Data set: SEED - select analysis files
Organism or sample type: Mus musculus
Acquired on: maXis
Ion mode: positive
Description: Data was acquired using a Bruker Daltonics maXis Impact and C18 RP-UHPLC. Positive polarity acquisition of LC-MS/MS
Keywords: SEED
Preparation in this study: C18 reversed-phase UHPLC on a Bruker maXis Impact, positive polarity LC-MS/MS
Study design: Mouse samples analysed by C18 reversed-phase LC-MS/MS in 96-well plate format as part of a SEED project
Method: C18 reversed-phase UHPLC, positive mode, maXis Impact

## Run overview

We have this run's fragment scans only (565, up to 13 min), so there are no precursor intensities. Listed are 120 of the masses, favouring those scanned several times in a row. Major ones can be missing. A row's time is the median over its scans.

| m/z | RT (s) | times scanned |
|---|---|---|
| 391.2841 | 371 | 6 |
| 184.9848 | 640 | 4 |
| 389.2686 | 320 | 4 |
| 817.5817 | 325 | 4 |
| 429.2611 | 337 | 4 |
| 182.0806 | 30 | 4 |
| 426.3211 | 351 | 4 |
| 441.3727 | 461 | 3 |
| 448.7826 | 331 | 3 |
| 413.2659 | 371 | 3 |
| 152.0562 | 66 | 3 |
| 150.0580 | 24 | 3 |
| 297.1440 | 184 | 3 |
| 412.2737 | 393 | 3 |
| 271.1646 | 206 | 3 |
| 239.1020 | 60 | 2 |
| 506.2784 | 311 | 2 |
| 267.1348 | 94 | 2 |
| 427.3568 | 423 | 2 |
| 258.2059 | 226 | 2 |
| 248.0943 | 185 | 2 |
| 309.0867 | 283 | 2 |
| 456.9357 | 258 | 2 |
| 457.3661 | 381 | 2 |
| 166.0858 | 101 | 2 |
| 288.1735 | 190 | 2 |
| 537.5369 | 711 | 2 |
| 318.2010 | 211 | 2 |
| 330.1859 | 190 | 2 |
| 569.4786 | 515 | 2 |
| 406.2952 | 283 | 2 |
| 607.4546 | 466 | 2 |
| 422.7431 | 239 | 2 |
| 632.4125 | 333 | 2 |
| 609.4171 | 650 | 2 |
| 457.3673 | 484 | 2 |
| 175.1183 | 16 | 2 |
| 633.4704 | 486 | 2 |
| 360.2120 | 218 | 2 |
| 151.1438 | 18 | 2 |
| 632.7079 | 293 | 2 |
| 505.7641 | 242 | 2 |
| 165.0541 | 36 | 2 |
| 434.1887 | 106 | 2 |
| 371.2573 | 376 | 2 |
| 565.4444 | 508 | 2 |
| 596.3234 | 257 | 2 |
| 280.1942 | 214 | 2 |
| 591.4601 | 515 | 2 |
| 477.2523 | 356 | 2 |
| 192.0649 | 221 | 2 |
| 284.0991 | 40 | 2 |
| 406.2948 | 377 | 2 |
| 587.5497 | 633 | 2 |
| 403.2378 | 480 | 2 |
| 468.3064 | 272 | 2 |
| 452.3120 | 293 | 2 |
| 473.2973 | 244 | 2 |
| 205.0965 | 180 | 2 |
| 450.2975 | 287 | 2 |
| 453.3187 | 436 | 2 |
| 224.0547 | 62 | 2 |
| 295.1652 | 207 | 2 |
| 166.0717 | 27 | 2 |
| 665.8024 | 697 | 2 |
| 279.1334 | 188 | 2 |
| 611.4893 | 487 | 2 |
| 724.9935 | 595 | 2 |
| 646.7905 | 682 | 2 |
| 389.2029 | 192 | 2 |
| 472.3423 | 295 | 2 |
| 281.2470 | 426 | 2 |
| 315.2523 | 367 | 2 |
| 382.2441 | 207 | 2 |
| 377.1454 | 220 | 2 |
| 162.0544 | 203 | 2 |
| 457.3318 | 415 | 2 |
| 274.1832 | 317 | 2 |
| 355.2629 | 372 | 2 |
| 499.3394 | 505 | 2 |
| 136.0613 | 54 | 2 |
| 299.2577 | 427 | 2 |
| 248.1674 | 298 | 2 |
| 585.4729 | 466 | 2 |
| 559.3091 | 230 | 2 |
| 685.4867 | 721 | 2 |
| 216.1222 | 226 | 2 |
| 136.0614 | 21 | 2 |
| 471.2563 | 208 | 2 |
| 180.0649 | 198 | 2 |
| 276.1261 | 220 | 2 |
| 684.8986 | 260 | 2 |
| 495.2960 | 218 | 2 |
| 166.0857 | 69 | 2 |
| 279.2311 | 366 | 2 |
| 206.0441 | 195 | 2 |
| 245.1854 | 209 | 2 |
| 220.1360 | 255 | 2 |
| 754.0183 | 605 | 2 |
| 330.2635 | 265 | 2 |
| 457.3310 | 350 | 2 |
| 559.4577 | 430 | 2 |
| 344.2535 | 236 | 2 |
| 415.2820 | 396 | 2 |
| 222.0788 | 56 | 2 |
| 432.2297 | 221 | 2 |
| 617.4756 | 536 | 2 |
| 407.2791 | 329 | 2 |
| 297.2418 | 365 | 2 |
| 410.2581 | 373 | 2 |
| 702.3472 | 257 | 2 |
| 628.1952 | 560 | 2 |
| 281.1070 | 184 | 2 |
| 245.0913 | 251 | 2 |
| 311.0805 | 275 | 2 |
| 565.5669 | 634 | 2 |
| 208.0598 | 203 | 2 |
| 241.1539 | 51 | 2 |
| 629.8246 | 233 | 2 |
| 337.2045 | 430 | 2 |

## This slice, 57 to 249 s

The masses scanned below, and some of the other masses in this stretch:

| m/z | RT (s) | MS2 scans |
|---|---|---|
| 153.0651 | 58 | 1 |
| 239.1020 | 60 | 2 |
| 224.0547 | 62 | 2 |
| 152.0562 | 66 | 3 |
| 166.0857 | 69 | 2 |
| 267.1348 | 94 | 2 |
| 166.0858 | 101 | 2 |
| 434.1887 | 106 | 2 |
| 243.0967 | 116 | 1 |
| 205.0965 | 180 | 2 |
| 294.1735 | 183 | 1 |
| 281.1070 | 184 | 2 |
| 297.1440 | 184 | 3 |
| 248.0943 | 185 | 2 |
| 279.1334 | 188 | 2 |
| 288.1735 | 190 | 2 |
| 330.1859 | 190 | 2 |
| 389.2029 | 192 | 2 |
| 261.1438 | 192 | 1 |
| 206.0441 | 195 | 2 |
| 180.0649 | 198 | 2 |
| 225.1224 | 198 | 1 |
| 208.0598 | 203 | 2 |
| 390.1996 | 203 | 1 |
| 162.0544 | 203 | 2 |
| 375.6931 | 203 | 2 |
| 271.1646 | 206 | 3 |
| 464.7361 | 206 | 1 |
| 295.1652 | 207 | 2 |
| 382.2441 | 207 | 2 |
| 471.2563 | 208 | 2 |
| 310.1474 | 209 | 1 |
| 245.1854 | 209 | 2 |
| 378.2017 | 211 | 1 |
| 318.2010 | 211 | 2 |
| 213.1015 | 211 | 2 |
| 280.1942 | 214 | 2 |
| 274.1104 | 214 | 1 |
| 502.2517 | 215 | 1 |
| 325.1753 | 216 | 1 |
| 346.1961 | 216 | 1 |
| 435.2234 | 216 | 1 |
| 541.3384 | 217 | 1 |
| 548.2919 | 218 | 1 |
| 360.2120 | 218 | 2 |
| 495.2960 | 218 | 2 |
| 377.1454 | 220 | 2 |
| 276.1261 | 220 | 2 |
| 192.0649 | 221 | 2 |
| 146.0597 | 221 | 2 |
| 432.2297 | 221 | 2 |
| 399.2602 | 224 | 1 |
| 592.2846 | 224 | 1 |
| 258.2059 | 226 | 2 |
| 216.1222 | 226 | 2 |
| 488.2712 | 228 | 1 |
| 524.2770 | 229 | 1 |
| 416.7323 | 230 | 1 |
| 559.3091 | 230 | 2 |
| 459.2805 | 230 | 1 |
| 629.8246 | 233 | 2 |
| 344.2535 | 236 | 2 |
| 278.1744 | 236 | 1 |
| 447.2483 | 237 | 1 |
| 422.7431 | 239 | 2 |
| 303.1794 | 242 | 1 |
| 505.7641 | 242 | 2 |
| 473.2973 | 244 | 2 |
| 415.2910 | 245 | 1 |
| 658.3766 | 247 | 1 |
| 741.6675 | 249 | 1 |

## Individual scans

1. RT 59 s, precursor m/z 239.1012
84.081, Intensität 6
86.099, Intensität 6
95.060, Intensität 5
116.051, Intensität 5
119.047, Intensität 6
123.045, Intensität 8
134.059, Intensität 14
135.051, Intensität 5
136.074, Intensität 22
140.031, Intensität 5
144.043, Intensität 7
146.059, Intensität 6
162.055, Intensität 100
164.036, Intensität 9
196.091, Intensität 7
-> Tentatively Gly-Tyr, NCC(=O)NC(Cc1ccc(O)cc1)C(=O)O or a related isomer (C11H14N2O4, [M+H]+). This scan alone may not settle the call. (p = 0.59).
Fragment ions: m/z 162.055 C9H8NO2+ (C2H7NO2 lost); m/z 146.059 C9H8NO+ (C2H7NO3 lost); m/z 134.059 C8H8NO+; m/z 95.060 C5H7N2+; m/z 84.081 C5H10N+

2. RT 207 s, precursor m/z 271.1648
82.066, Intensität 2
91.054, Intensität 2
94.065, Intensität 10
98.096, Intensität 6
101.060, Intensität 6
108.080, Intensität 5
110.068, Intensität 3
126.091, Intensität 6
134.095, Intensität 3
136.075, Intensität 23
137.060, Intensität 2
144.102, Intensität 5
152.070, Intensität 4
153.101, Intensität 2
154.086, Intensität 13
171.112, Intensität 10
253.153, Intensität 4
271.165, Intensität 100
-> Ion C13H23N2O4+, likely [M+H]+ of C13H22N2O4; structure open. (p = 0.77).
Ranked candidates for C13H22N2O4 [M+H]+: O=C(O)CCCCN=CCC=NCCCCC(=O)O (in silico): 10%; none of these: 90%
Fragment ions: m/z 271.165 C13H23N2O4+ precursor; m/z 253.153 C13H21N2O3+ (H2O lost); m/z 171.112 C8H15N2O2+; m/z 154.086 C8H12NO2+; m/z 152.070 C8H10NO2+; m/z 144.102 C7H14NO2+; m/z 137.060 C8H9O2+; m/z 136.075 C8H10NO+; m/z 126.091 C7H12NO+; m/z 108.080 C7H10N+; m/z 101.060 C5H9O2+; m/z 98.096 C6H12N+; m/z 94.065 C6H8N+; m/z 91.054 C7H7+

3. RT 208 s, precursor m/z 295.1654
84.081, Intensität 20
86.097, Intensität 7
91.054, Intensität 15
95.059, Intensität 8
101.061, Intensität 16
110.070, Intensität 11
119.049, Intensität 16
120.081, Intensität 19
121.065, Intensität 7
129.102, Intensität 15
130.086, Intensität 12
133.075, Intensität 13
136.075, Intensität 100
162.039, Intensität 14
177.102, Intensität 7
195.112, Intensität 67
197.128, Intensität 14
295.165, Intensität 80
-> Ion C15H23N2O4+, likely [M+H]+ of C15H22N2O4; structure open. (p = 0.86). Class: Carboxylic acids and derivatives.
Fragment ions: m/z 295.165 C15H23N2O4+ precursor; m/z 197.128 C10H17N2O2+ (C5H6O2 lost); m/z 195.112 C10H15N2O2+; m/z 177.102 C10H13N2O+; m/z 136.075 C8H10NO+; m/z 133.075 C8H9N2+; m/z 130.086 C6H12NO2+; m/z 129.102 C6H13N2O+; m/z 121.065 C8H9O+; m/z 120.081 C8H10N+; m/z 119.049 C8H7O+; m/z 95.059 C5H7N2+; m/z 91.054 C7H7+; m/z 84.081 C5H10N+

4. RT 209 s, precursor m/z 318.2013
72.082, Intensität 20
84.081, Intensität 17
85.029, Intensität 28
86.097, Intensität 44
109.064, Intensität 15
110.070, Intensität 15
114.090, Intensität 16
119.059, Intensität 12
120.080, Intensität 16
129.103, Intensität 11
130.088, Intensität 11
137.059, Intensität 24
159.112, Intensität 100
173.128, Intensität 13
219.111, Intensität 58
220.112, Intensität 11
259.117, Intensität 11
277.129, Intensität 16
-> Ion formula C14H28N3O5+; adduct and structure open. This ion alone may not settle the call. (p = 0.91).
Fragment ions: m/z 219.111 C12H15N2O2+; m/z 173.128 C8H17N2O2+; m/z 159.112 C7H15N2O2+; m/z 137.059 C8H9O2+; m/z 129.103 C6H13N2O+; m/z 120.080 C8H10N+; m/z 109.064 C7H9O+; m/z 86.097 C5H12N+; m/z 85.029 C4H5O2+; m/z 84.081 C5H10N+

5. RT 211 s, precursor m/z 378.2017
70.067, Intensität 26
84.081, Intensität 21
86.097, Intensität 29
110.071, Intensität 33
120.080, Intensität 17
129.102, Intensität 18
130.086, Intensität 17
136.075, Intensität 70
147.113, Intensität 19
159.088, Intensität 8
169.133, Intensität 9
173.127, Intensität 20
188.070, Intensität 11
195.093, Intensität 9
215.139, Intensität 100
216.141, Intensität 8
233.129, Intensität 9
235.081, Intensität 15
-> [M+H]+ of C19H27N3O5; probably Tyr-Pro-Val, CC(C)C(NC(=O)C1CCCN1C(=O)C(N)Cc1ccc(O)cc1)C(=O)O or a near isomer. (p = 0.72).
Fragment ions: m/z 233.129 C13H17N2O2+; m/z 215.139 C10H19N2O3+; m/z 188.070 C11H10NO2+; m/z 173.127 C8H17N2O2+; m/z 169.133 C9H17N2O+; m/z 147.113 C6H15N2O2+; m/z 136.075 C8H10NO+; m/z 130.086 C6H12NO2+; m/z 129.102 C6H13N2O+; m/z 120.080 C8H10N+; m/z 110.071 C5H8N3+; m/z 86.097 C5H12N+; m/z 84.081 C5H10N+

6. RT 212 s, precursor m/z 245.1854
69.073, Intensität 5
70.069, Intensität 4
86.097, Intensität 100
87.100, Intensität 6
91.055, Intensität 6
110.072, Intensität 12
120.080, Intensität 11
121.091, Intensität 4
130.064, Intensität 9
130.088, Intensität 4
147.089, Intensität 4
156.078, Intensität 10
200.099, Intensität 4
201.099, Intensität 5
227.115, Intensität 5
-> Ion C12H25N2O3+, likely [M+H]+ of C12H24N2O3; structure open. (p = 0.96). Class: Carboxylic acids and derivatives.
Fragment ions: m/z 130.064 C9H8N+; m/z 120.080 C8H10N+; m/z 86.097 C5H12N+

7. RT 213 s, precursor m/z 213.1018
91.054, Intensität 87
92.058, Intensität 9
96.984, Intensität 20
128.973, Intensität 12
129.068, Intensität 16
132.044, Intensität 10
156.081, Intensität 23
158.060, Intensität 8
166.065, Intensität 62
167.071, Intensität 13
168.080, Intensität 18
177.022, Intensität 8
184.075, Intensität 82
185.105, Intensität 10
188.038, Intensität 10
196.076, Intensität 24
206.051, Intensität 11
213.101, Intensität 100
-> C13H13N2O+ fits the precursor's mass; [M+H]+ of C13H12N2O. Structure not assigned.
Fragment ions: m/z 213.101 C13H13N2O+ precursor; m/z 196.076 C13H10NO+ (NH3 lost); m/z 184.075 C12H10NO+ (CH3N lost); m/z 168.080 C12H10N+ (CH3NO lost); m/z 166.065 C12H8N+ (CH5NO lost); m/z 158.060 C10H8NO+ (C3H5N lost); m/z 156.081 C11H10N+ (C2H3NO lost); m/z 132.044 C8H6NO+ (C5H7N lost); m/z 91.054 C7H7+

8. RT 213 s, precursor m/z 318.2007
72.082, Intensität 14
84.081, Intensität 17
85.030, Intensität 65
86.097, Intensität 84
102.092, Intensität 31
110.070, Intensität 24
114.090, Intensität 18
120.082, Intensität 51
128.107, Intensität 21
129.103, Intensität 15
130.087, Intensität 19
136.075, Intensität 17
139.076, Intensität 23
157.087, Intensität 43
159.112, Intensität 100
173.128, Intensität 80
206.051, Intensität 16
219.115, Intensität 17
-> Ion formula probably C14H28N3O5+. This ion alone may not settle the call. (p = 0.64).
Fragment ions: m/z 173.128 C8H17N2O2+; m/z 159.112 C7H15N2O2+; m/z 139.076 C8H11O2+; m/z 136.075 C8H10NO+; m/z 130.087 C6H12NO2+; m/z 128.107 C7H14NO+; m/z 102.092 C5H12NO+; m/z 86.097 C5H12N+; m/z 84.081 C5H10N+

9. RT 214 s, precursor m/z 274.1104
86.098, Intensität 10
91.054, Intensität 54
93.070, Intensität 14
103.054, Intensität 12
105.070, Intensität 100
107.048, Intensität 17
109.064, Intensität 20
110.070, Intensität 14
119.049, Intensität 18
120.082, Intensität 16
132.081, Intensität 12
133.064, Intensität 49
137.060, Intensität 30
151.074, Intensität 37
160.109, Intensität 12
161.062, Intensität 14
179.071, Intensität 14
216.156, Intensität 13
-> Tentative formulas, best first: C12H20NO4S+ 0.77. If right, neutral C12H19NO4S, [M+H]+. Assuming C12H20NO4S+: peaks explained: 179.071 C10H11O3+, 151.074 C9H11O2+, 137.060 C8H9O2+, 133.064 C9H9O+, 132.081 C9H10N+, 119.049 C8H7O+, 109.064 C7H9O+, 107.048 C7H7O+, 105.070 C8H9+, 103.054 C8H7+, 93.070 C7H9+, 91.054 C7H7+. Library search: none.

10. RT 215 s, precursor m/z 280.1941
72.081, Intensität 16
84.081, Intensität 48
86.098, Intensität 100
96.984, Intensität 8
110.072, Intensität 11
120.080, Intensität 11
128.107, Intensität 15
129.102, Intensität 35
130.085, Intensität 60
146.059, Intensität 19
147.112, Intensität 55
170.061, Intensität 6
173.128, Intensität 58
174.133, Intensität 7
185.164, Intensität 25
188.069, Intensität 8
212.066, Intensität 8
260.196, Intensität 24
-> Fragments with one fitting formula: 72.081 C4H10N+. No formula scored well. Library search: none.

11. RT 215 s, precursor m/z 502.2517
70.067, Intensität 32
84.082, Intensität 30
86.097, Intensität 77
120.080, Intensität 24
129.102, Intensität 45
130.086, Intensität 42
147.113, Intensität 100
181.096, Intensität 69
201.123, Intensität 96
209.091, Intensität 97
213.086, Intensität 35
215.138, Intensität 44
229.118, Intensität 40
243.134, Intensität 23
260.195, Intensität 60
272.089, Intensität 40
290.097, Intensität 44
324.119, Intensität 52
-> Fragments with one fitting formula: 147.113 C6H15N2O2+, 86.097 C5H12N+. No formula scored well. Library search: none.

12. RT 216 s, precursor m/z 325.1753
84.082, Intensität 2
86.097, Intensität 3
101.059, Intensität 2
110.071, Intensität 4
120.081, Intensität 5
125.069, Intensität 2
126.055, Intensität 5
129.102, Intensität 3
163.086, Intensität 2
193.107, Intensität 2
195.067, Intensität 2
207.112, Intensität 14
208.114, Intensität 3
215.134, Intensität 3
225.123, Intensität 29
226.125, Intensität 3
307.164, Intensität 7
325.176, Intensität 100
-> Neutral losses: H2O to 307.164. Tentative formulas, best first: C16H25N2O5+ 0.89. If right, neutral C16H24N2O5, [M+H]+. Assuming C16H25N2O5+: fragments: 307.164 C16H23N2O4+, 225.123 C11H17N2O3+, 207.112 C11H15N2O2+, 193.107 C8H17O5+, 163.086 C9H11N2O+, 129.102 C6H13N2O+, 126.055 C6H8NO2+, 120.081 C8H10N+, 101.059 C5H9O2+. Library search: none.

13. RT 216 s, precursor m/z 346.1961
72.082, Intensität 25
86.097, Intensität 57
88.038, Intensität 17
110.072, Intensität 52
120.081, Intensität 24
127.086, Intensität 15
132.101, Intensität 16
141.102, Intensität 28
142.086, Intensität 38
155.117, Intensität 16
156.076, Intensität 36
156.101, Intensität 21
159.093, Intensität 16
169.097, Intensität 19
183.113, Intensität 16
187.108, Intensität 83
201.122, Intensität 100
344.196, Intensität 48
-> Ion formula probably C15H28N3O6+. (p = 0.52).
Ranked candidates for C15H27N3O6 [M+H]+: Leu-Asp-Val, CC(C)CC(N)C(=O)NC(CC(=O)O)C(=O)NC(C(=O)O)C(C)C: 8%; Val-Asp-Ile, CCC(C)C(NC(=O)C(CC(=O)O)NC(=O)C(N)C(C)C)C(=O)O: 5%; Asp-Ile-Val, CCC(C)C(NC(=O)C(N)CC(=O)O)C(=O)NC(C(=O)O)C(C)C: 5%; Asp-Leu-Val, CC(C)CC(NC(=O)C(N)CC(=O)O)C(=O)NC(C(=O)O)C(C)C: 5%; none of these: 77%
Fragment ions: m/z 201.122 C9H17N2O3+; m/z 187.108 C8H15N2O3+; m/z 183.113 C9H15N2O2+; m/z 169.097 C8H13N2O2+; m/z 156.101 C8H14NO2+; m/z 156.076 C6H10N3O2+; m/z 155.117 C8H15N2O+; m/z 142.086 C7H12NO2+; m/z 141.102 C7H13N2O+; m/z 132.101 C6H14NO2+; m/z 127.086 C6H11N2O+; m/z 120.081 C8H10N+; m/z 110.072 C5H8N3+; m/z 88.038 C3H6NO2+

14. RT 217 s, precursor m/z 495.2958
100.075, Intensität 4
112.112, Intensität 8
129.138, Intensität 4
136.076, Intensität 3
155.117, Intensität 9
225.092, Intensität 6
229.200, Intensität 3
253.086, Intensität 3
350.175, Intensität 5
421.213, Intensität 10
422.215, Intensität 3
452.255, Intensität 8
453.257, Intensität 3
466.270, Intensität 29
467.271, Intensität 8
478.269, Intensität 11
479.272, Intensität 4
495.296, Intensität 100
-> Ion C28H39N4O4+, likely [M+H]+ of C28H38N4O4; structure open. (p = 0.76). Class: Macrolactams.
Ranked candidates for C28H38N4O4 [M+H]+: O=C1CC2NCCCNCCCCN(CCCN1)C(=O)CCc1ccc(O)c(c1)Oc1ccc2cc1 (in silico): 17%; none of these: 83%
Fragment ions: m/z 495.296 C28H39N4O4+ precursor; m/z 478.269 C28H36N3O4+ (NH3 lost); m/z 466.270 C27H36N3O4+ (CH3N lost); m/z 452.255 C26H34N3O4+ (C2H5N lost); m/z 421.213 C25H29N2O4+ (C3H10N2 lost); m/z 350.175 C22H24NO3+; m/z 253.086 C16H13O3+; m/z 229.200 C11H25N4O+; m/z 225.092 C15H13O2+; m/z 155.117 C8H15N2O+; m/z 136.076 C8H10NO+; m/z 129.138 C7H17N2+; m/z 112.112 C7H14N+; m/z 100.075 C5H10NO+

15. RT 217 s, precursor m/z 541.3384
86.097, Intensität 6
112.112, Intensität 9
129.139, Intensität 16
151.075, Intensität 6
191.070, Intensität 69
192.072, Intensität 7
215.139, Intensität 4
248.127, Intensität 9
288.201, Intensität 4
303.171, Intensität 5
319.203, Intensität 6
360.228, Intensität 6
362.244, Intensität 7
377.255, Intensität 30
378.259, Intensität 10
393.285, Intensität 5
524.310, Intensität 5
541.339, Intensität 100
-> Ion C30H45N4O5+, likely [M+H]+ of C30H44N4O5; structure open. (p = 0.86).
Fragment ions: m/z 541.339 C30H45N4O5+ precursor; m/z 524.310 C30H42N3O5+ (NH3 lost); m/z 393.285 C21H37N4O3+; m/z 377.255 C20H33N4O3+; m/z 362.244 C20H32N3O3+; m/z 360.228 C20H30N3O3+; m/z 303.171 C17H23N2O3+; m/z 248.127 C14H18NO3+; m/z 215.139 C10H19N2O3+; m/z 191.070 C11H11O3+; m/z 151.075 C9H11O2+; m/z 129.139 C7H17N2+; m/z 112.112 C7H14N+; m/z 86.097 C5H12N+

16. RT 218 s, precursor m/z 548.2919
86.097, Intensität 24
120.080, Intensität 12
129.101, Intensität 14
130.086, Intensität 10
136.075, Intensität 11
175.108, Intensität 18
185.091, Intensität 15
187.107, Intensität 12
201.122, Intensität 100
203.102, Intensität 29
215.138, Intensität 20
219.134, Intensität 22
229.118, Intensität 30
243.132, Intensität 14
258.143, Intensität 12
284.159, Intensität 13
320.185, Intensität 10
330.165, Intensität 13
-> Ion C23H42N5O10+, likely [M+H]+ of C23H41N5O10; structure open. (p = 0.93). Class: Carboxylic acids and derivatives.
Fragment ions: m/z 330.165 C14H24N3O6+; m/z 320.185 C18H26NO4+; m/z 284.159 C13H22N3O4+; m/z 258.143 C11H20N3O4+; m/z 243.132 C11H19N2O4+; m/z 229.118 C10H17N2O4+; m/z 219.134 C9H19N2O4+; m/z 215.138 C10H19N2O3+; m/z 203.102 C8H15N2O4+; m/z 201.122 C9H17N2O3+; m/z 187.107 C8H15N2O3+; m/z 185.091 C8H13N2O3+; m/z 136.075 C8H10NO+; m/z 130.086 C6H12NO2+; m/z 129.101 C6H13N2O+; m/z 120.080 C8H10N+

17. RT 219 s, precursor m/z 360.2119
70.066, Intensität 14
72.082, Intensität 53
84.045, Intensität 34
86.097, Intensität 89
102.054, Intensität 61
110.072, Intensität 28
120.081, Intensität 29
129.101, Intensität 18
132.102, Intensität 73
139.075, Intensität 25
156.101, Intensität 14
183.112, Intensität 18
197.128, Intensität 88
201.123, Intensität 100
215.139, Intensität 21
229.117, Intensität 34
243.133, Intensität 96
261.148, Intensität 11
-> Ion C16H30N3O6+, likely [M+H]+ of C16H29N3O6; structure open. (p = 0.98).
Ranked candidates for C16H29N3O6 [M+H]+: Val-Glu-Leu, CC(C)CC(NC(=O)C(CCC(=O)O)NC(=O)C(N)C(C)C)C(=O)O: 11%; Glu-Leu-Val, CC(C)CC(NC(=O)C(N)CCC(=O)O)C(=O)NC(C(=O)O)C(C)C: 6%; Val-Glu-Ile, CCC(C)C(NC(=O)C(CCC(=O)O)NC(=O)C(N)C(C)C)C(=O)O: 6%; Glu-Val-Leu, CC(C)CC(NC(=O)C(NC(=O)C(N)CCC(=O)O)C(C)C)C(=O)O: 4%; Glu-Ile-Val, CCC(C)C(NC(=O)C(N)CCC(=O)O)C(=O)NC(C(=O)O)C(C)C: 3%; none of these: 70%
Fragment ions: m/z 243.133 C11H19N2O4+; m/z 229.117 C10H17N2O4+; m/z 215.139 C10H19N2O3+; m/z 201.123 C9H17N2O3+; m/z 197.128 C10H17N2O2+; m/z 183.112 C9H15N2O2+; m/z 156.101 C8H14NO2+; m/z 139.075 C8H11O2+; m/z 132.102 C6H14NO2+; m/z 129.101 C6H13N2O+; m/z 120.081 C8H10N+; m/z 110.072 C5H8N3+; m/z 102.054 C4H8NO2+; m/z 86.097 C5H12N+; m/z 84.045 C4H6NO+

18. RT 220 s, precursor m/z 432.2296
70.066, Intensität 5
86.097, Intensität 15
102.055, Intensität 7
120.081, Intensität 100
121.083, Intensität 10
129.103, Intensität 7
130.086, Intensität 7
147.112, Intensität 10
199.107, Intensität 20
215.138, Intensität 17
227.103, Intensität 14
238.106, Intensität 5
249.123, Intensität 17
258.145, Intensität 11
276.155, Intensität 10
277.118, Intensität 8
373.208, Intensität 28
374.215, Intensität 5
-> Fragments with one fitting formula: 147.112 C6H15N2O2+, 129.103 C6H13N2O+, 120.081 C8H10N+, 102.055 C4H8NO2+, 86.097 C5H12N+. No formula scored well. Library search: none.

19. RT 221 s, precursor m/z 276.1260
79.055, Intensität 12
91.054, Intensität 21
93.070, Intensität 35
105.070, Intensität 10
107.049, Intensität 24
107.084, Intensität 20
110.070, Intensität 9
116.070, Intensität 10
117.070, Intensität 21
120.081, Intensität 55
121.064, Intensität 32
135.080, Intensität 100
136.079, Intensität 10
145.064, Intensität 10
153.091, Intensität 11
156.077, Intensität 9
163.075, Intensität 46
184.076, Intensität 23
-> Ion formula probably C12H22NO4S+. (p = 0.66).
Fragment ions: m/z 163.075 C10H11O2+; m/z 153.091 C9H13O2+; m/z 145.064 C10H9O+; m/z 135.080 C9H11O+; m/z 121.064 C8H9O+; m/z 117.070 C9H9+; m/z 107.084 C8H11+; m/z 107.049 C7H7O+; m/z 105.070 C8H9+; m/z 93.070 C7H9+; m/z 91.054 C7H7+

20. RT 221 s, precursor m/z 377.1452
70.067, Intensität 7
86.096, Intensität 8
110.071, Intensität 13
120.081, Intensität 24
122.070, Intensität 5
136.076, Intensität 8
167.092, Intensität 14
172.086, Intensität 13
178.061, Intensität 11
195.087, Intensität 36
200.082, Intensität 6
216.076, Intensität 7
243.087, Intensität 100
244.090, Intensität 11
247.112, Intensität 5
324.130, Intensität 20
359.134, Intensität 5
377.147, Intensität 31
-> Likely Riboflavin, Cc1cc2nc3c(=O)[nH]c(=O)nc-3n(CC(O)C(O)C(O)CO)c2cc1C (C17H20N4O6, [M+H]+). (p = 0.73). Class: Pteridines and derivatives.
Ranked candidates for C17H20N4O6 [M+H]+: Riboflavin, Cc1cc2nc3c(=O)[nH]c(=O)nc-3n(CC(O)C(O)C(O)CO)c2cc1C: 73%; Cc1cc2nc(-c3nnco3)c(=O)n(CC(O)C(O)C(O)CO)c2cc1C: 7%; Cc1cc2nc3[nH]c(=O)n(CC(O)C(O)C(O)CO)c(=O)c3nc2cc1C: 6%; Cc1cccc2c1nc1c(=O)n(C)c(=O)nc-1n2CC(O)C(O)C(O)CO: 3%; none of these: 11%
Fragment ions: m/z 377.147 C17H21N4O6+ precursor; m/z 359.134 C17H19N4O5+ (H2O lost); m/z 324.130 C15H20N2O6+•; m/z 243.087 C12H11N4O2+ (*n1c2nc(=O)[nH]c(=O)c-2nc2cc(C)c(C)cc21); m/z 216.076 C11H10N3O2+; m/z 200.082 C11H10N3O+; m/z 195.087 C8H11N4O2+; m/z 178.061 C8H8N3O2+; m/z 172.086 C10H10N3+; m/z 167.092 C7H11N4O+; m/z 136.076 C8H10NO+; m/z 122.070 C6H8N3+; m/z 120.081 C8H10N+; m/z 110.071 C5H8N3+; m/z 86.096 C5H12N+

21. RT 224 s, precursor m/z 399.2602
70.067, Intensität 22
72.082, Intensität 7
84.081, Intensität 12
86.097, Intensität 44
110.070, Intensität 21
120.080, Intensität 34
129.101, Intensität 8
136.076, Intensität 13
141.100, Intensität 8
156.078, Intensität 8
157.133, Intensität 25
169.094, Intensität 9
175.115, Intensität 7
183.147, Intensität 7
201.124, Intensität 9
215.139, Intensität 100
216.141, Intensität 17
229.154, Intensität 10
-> Ion C19H35N4O5+, likely [M+H]+ of C19H34N4O5; structure open. (p = 0.95). Class: Polypeptides.
Ranked candidates for C19H34N4O5 [M+H]+: CCC(C)C(NC(=O)C(C)N)C(=O)N1CCCC1C(=O)NC(C(=O)O)C(C)C (in silico): 7%; CC(C)CC(NC(=O)C(C)N)C(=O)N1CCCC1C(=O)NC(C(=O)O)C(C)C (in silico): 6%; CC(C)CC(N)C(=O)NC(C)C(=O)N1CCCC1C(=O)NC(C(=O)O)C(C)C (in silico): 3%; none of these: 84%
Fragment ions: m/z 229.154 C11H21N2O3+; m/z 215.139 C10H19N2O3+; m/z 201.124 C9H17N2O3+; m/z 157.133 C8H17N2O+; m/z 136.076 C8H10NO+; m/z 129.101 C6H13N2O+; m/z 120.080 C8H10N+; m/z 110.070 C5H8N3+; m/z 86.097 C5H12N+; m/z 84.081 C5H10N+

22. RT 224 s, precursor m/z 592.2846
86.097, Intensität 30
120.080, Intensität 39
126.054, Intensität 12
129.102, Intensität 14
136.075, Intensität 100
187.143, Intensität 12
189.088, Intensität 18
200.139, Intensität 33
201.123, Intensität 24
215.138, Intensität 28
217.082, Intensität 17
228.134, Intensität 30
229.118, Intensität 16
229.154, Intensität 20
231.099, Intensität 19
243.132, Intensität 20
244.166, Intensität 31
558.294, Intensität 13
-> Neutral losses: H2S to 558.294. Fragments with one fitting formula: 136.075 C8H10NO+, 120.080 C8H10N+, 86.097 C5H12N+. No formula scored well. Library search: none.

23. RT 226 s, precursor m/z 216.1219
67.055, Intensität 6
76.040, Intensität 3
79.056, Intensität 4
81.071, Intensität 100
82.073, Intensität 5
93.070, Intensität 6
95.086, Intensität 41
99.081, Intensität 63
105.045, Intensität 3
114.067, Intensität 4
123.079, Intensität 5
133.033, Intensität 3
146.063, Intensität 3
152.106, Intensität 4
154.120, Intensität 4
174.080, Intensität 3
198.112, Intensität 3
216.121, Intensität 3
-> Ion formula probably C10H18NO4+. The call may need more than this one scan. (p = 0.72).
Fragment ions: m/z 216.121 C10H18NO4+ precursor; m/z 99.081 C6H11O+; m/z 95.086 C7H11+; m/z 93.070 C7H9+; m/z 81.071 C6H9+

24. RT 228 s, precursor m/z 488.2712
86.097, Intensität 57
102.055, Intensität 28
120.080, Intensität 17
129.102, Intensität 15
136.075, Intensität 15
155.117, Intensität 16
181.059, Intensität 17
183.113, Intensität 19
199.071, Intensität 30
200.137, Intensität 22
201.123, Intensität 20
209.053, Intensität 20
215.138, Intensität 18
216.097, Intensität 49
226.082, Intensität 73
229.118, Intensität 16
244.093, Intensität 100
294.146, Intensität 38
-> Ion C21H38N5O8+, likely [M+H]+ of C21H37N5O8; structure open. (p = 0.96).
Fragment ions: m/z 294.146 C16H22O5+•; m/z 244.093 C9H14N3O5+; m/z 229.118 C10H17N2O4+; m/z 226.082 C9H12N3O4+; m/z 216.097 C8H14N3O4+; m/z 215.138 C10H19N2O3+; m/z 201.123 C9H17N2O3+; m/z 199.071 C8H11N2O4+; m/z 183.113 C9H15N2O2+; m/z 181.059 C6H7N5O2+•; m/z 155.117 C8H15N2O+; m/z 136.075 C8H10NO+; m/z 129.102 C6H13N2O+; m/z 120.080 C8H10N+; m/z 102.055 C4H8NO2+; m/z 86.097 C5H12N+

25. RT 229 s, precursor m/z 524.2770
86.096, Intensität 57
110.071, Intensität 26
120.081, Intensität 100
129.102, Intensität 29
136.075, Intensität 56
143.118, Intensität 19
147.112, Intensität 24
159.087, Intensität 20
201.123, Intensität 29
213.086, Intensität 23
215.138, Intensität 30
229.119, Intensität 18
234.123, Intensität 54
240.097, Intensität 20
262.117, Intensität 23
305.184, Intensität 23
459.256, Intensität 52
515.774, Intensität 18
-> Fragments with one fitting formula: 147.112 C6H15N2O2+, 143.118 C7H15N2O+, 129.102 C6H13N2O+, 120.081 C8H10N+, 86.096 C5H12N+. No formula scored well. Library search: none.

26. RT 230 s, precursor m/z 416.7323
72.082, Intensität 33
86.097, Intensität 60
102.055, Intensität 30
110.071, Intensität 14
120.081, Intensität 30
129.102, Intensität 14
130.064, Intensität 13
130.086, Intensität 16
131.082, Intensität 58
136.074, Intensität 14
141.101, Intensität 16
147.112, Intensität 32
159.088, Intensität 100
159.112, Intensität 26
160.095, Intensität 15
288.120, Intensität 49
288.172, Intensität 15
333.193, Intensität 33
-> Fragments with one fitting formula: 147.112 C6H15N2O2+, 130.086 C6H12NO2+, 130.064 C9H8N+, 129.102 C6H13N2O+, 120.081 C8H10N+, 102.055 C4H8NO2+, 86.097 C5H12N+. No formula scored well. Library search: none.

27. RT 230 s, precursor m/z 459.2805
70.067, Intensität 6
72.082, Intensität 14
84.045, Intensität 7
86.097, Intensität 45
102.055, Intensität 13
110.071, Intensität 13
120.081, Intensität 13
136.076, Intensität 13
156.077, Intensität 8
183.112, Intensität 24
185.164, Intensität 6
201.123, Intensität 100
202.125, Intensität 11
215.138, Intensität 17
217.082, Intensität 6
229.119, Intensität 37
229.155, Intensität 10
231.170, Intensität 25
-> Ion C21H39N4O7+, likely [M+H]+ of C21H38N4O7; structure open. (p = 0.96).
Ranked candidates for C21H38N4O7 [M+H]+: CC(C)CC(NC(=O)C(NC(=O)C(N)CCC(=O)O)C(C)C)C(=O)NC(C(=O)O)C(C)C (in silico): 11%; CCC(C)C(NC(=O)C(NC(=O)C(N)CCC(=O)O)C(C)C)C(=O)NC(C(=O)O)C(C)C (in silico): 4%; none of these: 85%
Fragment ions: m/z 231.170 C11H23N2O3+; m/z 229.155 C11H21N2O3+; m/z 229.119 C10H17N2O4+; m/z 217.082 C8H13N2O5+; m/z 215.138 C10H19N2O3+; m/z 201.123 C9H17N2O3+; m/z 185.164 C10H21N2O+; m/z 183.112 C9H15N2O2+; m/z 156.077 C6H10N3O2+; m/z 136.076 C8H10NO+; m/z 120.081 C8H10N+; m/z 110.071 C5H8N3+; m/z 102.055 C4H8NO2+; m/z 86.097 C5H12N+

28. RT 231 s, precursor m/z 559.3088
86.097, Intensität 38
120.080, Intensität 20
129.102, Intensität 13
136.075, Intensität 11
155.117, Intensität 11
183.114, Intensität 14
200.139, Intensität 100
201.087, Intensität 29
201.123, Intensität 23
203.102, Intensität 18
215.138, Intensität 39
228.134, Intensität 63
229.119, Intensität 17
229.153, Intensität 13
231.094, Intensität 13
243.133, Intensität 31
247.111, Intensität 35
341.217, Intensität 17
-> Ion C24H43N6O9+, likely [M+H]+ of C24H42N6O9; structure open. (p = 0.94).
Fragment ions: m/z 247.111 C18H15O+; m/z 243.133 C11H19N2O4+; m/z 231.094 C4H15N4O7+; m/z 229.119 C11H13N6+; m/z 228.134 C10H18N3O3+; m/z 215.138 C10H19N2O3+; m/z 201.123 C9H17N2O3+; m/z 200.139 C9H18N3O2+; m/z 155.117 C8H15N2O+; m/z 136.075 C8H10NO+; m/z 129.102 C6H13N2O+; m/z 120.080 C8H10N+; m/z 86.097 C5H12N+

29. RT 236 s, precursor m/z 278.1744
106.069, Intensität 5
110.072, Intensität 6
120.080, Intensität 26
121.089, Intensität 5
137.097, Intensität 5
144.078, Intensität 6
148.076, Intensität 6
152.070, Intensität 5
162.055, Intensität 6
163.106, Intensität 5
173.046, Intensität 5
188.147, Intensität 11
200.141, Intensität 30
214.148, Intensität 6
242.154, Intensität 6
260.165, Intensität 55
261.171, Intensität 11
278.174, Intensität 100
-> Ion C16H24NO3+, likely [M+H]+ of C16H23NO3; structure open. (p = 0.94).
Ranked candidates for C16H23NO3 [M+H]+: CC1CC2CC(=O)C3(O)CC4CN5CCCC23C5(C1)O4: 5%; CC1CC2(O)N3CC=CC24C(CCC3)C(=O)CC4C1O: 4%; CC1C=C2N3CCC(O)C24C(CC(=O)C4CC(O)C3)C1: 3%; none of these: 88%
Fragment ions: m/z 278.174 C16H24NO3+ precursor; m/z 260.165 C16H22NO2+ (H2O lost); m/z 242.154 C16H20NO+ (2 H2O lost); m/z 162.055 C9H8NO2+; m/z 152.070 C8H10NO2+; m/z 148.076 C9H10NO+; m/z 120.080 C8H10N+

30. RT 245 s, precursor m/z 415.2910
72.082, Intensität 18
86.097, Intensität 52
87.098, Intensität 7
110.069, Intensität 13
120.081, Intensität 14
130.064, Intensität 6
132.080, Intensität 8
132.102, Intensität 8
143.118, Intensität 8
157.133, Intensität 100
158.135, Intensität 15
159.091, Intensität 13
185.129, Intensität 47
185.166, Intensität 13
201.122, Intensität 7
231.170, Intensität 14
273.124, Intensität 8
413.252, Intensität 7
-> Ion C20H39N4O5+, likely [M+H]+ of C20H38N4O5; structure open. (p = 0.96). Class: Polypeptides.
Fragment ions: m/z 231.170 C11H23N2O3+; m/z 201.122 C9H17N2O3+; m/z 185.129 C9H17N2O2+; m/z 159.091 C10H11N2+; m/z 157.133 C8H17N2O+; m/z 143.118 C7H15N2O+; m/z 132.102 C6H14NO2+; m/z 132.080 C9H10N+; m/z 130.064 C9H8N+; m/z 120.081 C8H10N+; m/z 86.097 C5H12N+

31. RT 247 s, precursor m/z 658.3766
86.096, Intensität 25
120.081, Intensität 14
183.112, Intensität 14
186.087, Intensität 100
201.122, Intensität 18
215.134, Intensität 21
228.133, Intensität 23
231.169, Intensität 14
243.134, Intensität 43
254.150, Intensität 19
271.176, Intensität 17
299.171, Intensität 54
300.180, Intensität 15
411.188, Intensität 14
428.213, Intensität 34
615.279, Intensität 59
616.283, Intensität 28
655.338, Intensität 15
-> Ion C29H52N7O10+, likely [M+H]+ of C29H51N7O10; structure open. (p = 0.96). Class: Carboxylic acids and derivatives.
Fragment ions: m/z 428.213 C18H30N5O7+; m/z 271.176 C12H23N4O3+; m/z 254.150 C12H20N3O3+; m/z 231.169 C11H23N2O3+; m/z 228.133 C10H18N3O3+; m/z 201.122 C9H17N2O3+; m/z 186.087 C7H12N3O3+; m/z 183.112 C9H15N2O2+; m/z 120.081 C8H10N+; m/z 86.096 C5H12N+

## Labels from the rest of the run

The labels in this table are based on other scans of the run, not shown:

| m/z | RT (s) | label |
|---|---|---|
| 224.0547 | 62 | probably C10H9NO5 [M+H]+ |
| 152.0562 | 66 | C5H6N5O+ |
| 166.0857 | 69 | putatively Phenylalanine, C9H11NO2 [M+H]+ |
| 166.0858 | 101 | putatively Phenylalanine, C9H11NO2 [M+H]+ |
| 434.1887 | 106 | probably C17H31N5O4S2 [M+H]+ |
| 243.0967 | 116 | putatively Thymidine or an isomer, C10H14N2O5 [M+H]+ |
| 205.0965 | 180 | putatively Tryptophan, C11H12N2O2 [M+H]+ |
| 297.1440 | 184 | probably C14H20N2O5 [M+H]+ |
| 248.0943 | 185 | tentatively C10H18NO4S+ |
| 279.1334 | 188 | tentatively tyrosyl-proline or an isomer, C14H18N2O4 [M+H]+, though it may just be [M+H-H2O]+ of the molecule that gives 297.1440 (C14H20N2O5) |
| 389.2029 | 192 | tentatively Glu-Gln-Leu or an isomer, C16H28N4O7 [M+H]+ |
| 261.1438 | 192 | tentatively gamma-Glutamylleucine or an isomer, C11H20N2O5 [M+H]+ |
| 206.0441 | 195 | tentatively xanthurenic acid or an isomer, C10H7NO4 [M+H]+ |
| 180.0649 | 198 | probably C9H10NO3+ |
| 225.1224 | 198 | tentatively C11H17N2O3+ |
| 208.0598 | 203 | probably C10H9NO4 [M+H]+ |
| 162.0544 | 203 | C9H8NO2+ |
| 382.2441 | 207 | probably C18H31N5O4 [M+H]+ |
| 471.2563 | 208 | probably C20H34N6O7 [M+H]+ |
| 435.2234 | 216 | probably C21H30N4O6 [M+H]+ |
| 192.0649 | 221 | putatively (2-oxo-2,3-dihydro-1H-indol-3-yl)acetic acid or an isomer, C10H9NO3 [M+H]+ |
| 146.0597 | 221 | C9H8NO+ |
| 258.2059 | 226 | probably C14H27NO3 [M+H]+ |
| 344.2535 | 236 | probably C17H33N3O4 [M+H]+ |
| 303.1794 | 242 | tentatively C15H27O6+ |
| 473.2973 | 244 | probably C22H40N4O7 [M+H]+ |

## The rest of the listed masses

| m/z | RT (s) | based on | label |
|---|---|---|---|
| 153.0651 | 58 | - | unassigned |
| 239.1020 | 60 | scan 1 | tentatively Gly-Tyr or an isomer, C11H14N2O4 [M+H]+ |
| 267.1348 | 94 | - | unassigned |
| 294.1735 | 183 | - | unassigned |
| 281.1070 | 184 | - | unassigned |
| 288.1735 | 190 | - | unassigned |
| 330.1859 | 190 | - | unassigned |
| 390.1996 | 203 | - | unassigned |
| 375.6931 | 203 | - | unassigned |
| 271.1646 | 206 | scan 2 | probably C13H22N2O4 [M+H]+ |
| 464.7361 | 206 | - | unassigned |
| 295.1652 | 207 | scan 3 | probably C15H22N2O4 [M+H]+ |
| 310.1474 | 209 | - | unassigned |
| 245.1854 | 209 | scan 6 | probably C12H24N2O3 [M+H]+ |
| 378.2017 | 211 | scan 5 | likely Tyr-Pro-Val or an isomer, C19H27N3O5 [M+H]+ |
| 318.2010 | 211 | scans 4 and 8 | probably C14H28N3O5+ |
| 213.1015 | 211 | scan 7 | probably C13H12N2O [M+H]+ |
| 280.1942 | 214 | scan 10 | unassigned |
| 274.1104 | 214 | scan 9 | unassigned |
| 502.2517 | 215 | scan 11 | unassigned |
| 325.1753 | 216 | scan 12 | unassigned |
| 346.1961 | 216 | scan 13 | tentatively C15H28N3O6+ |
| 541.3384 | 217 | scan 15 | probably C30H44N4O5 [M+H]+ |
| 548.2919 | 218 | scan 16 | probably C23H41N5O10 [M+H]+ |
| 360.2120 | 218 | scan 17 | probably C16H29N3O6 [M+H]+ |
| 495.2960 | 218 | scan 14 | probably C28H38N4O4 [M+H]+ |
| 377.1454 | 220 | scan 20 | likely Riboflavin, C17H20N4O6 [M+H]+ |
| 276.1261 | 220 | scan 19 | tentatively C12H22NO4S+ |
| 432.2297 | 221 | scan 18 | unassigned |
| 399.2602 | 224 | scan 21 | probably C19H34N4O5 [M+H]+ |
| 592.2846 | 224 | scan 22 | unassigned |
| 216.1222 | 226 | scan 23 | tentatively C10H18NO4+ |
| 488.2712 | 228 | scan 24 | probably C21H37N5O8 [M+H]+ |
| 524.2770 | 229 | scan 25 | unassigned |
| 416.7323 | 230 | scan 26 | unassigned |
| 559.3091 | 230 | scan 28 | probably C24H42N6O9 [M+H]+ |
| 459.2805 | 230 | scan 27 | probably C21H38N4O7 [M+H]+ |
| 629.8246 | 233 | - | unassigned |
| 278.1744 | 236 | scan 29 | probably C16H23NO3 [M+H]+ |
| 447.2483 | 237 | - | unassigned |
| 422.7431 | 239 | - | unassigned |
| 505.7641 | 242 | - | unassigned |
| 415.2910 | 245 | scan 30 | probably C20H38N4O5 [M+H]+ |
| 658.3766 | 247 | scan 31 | probably C29H51N7O10 [M+H]+ |
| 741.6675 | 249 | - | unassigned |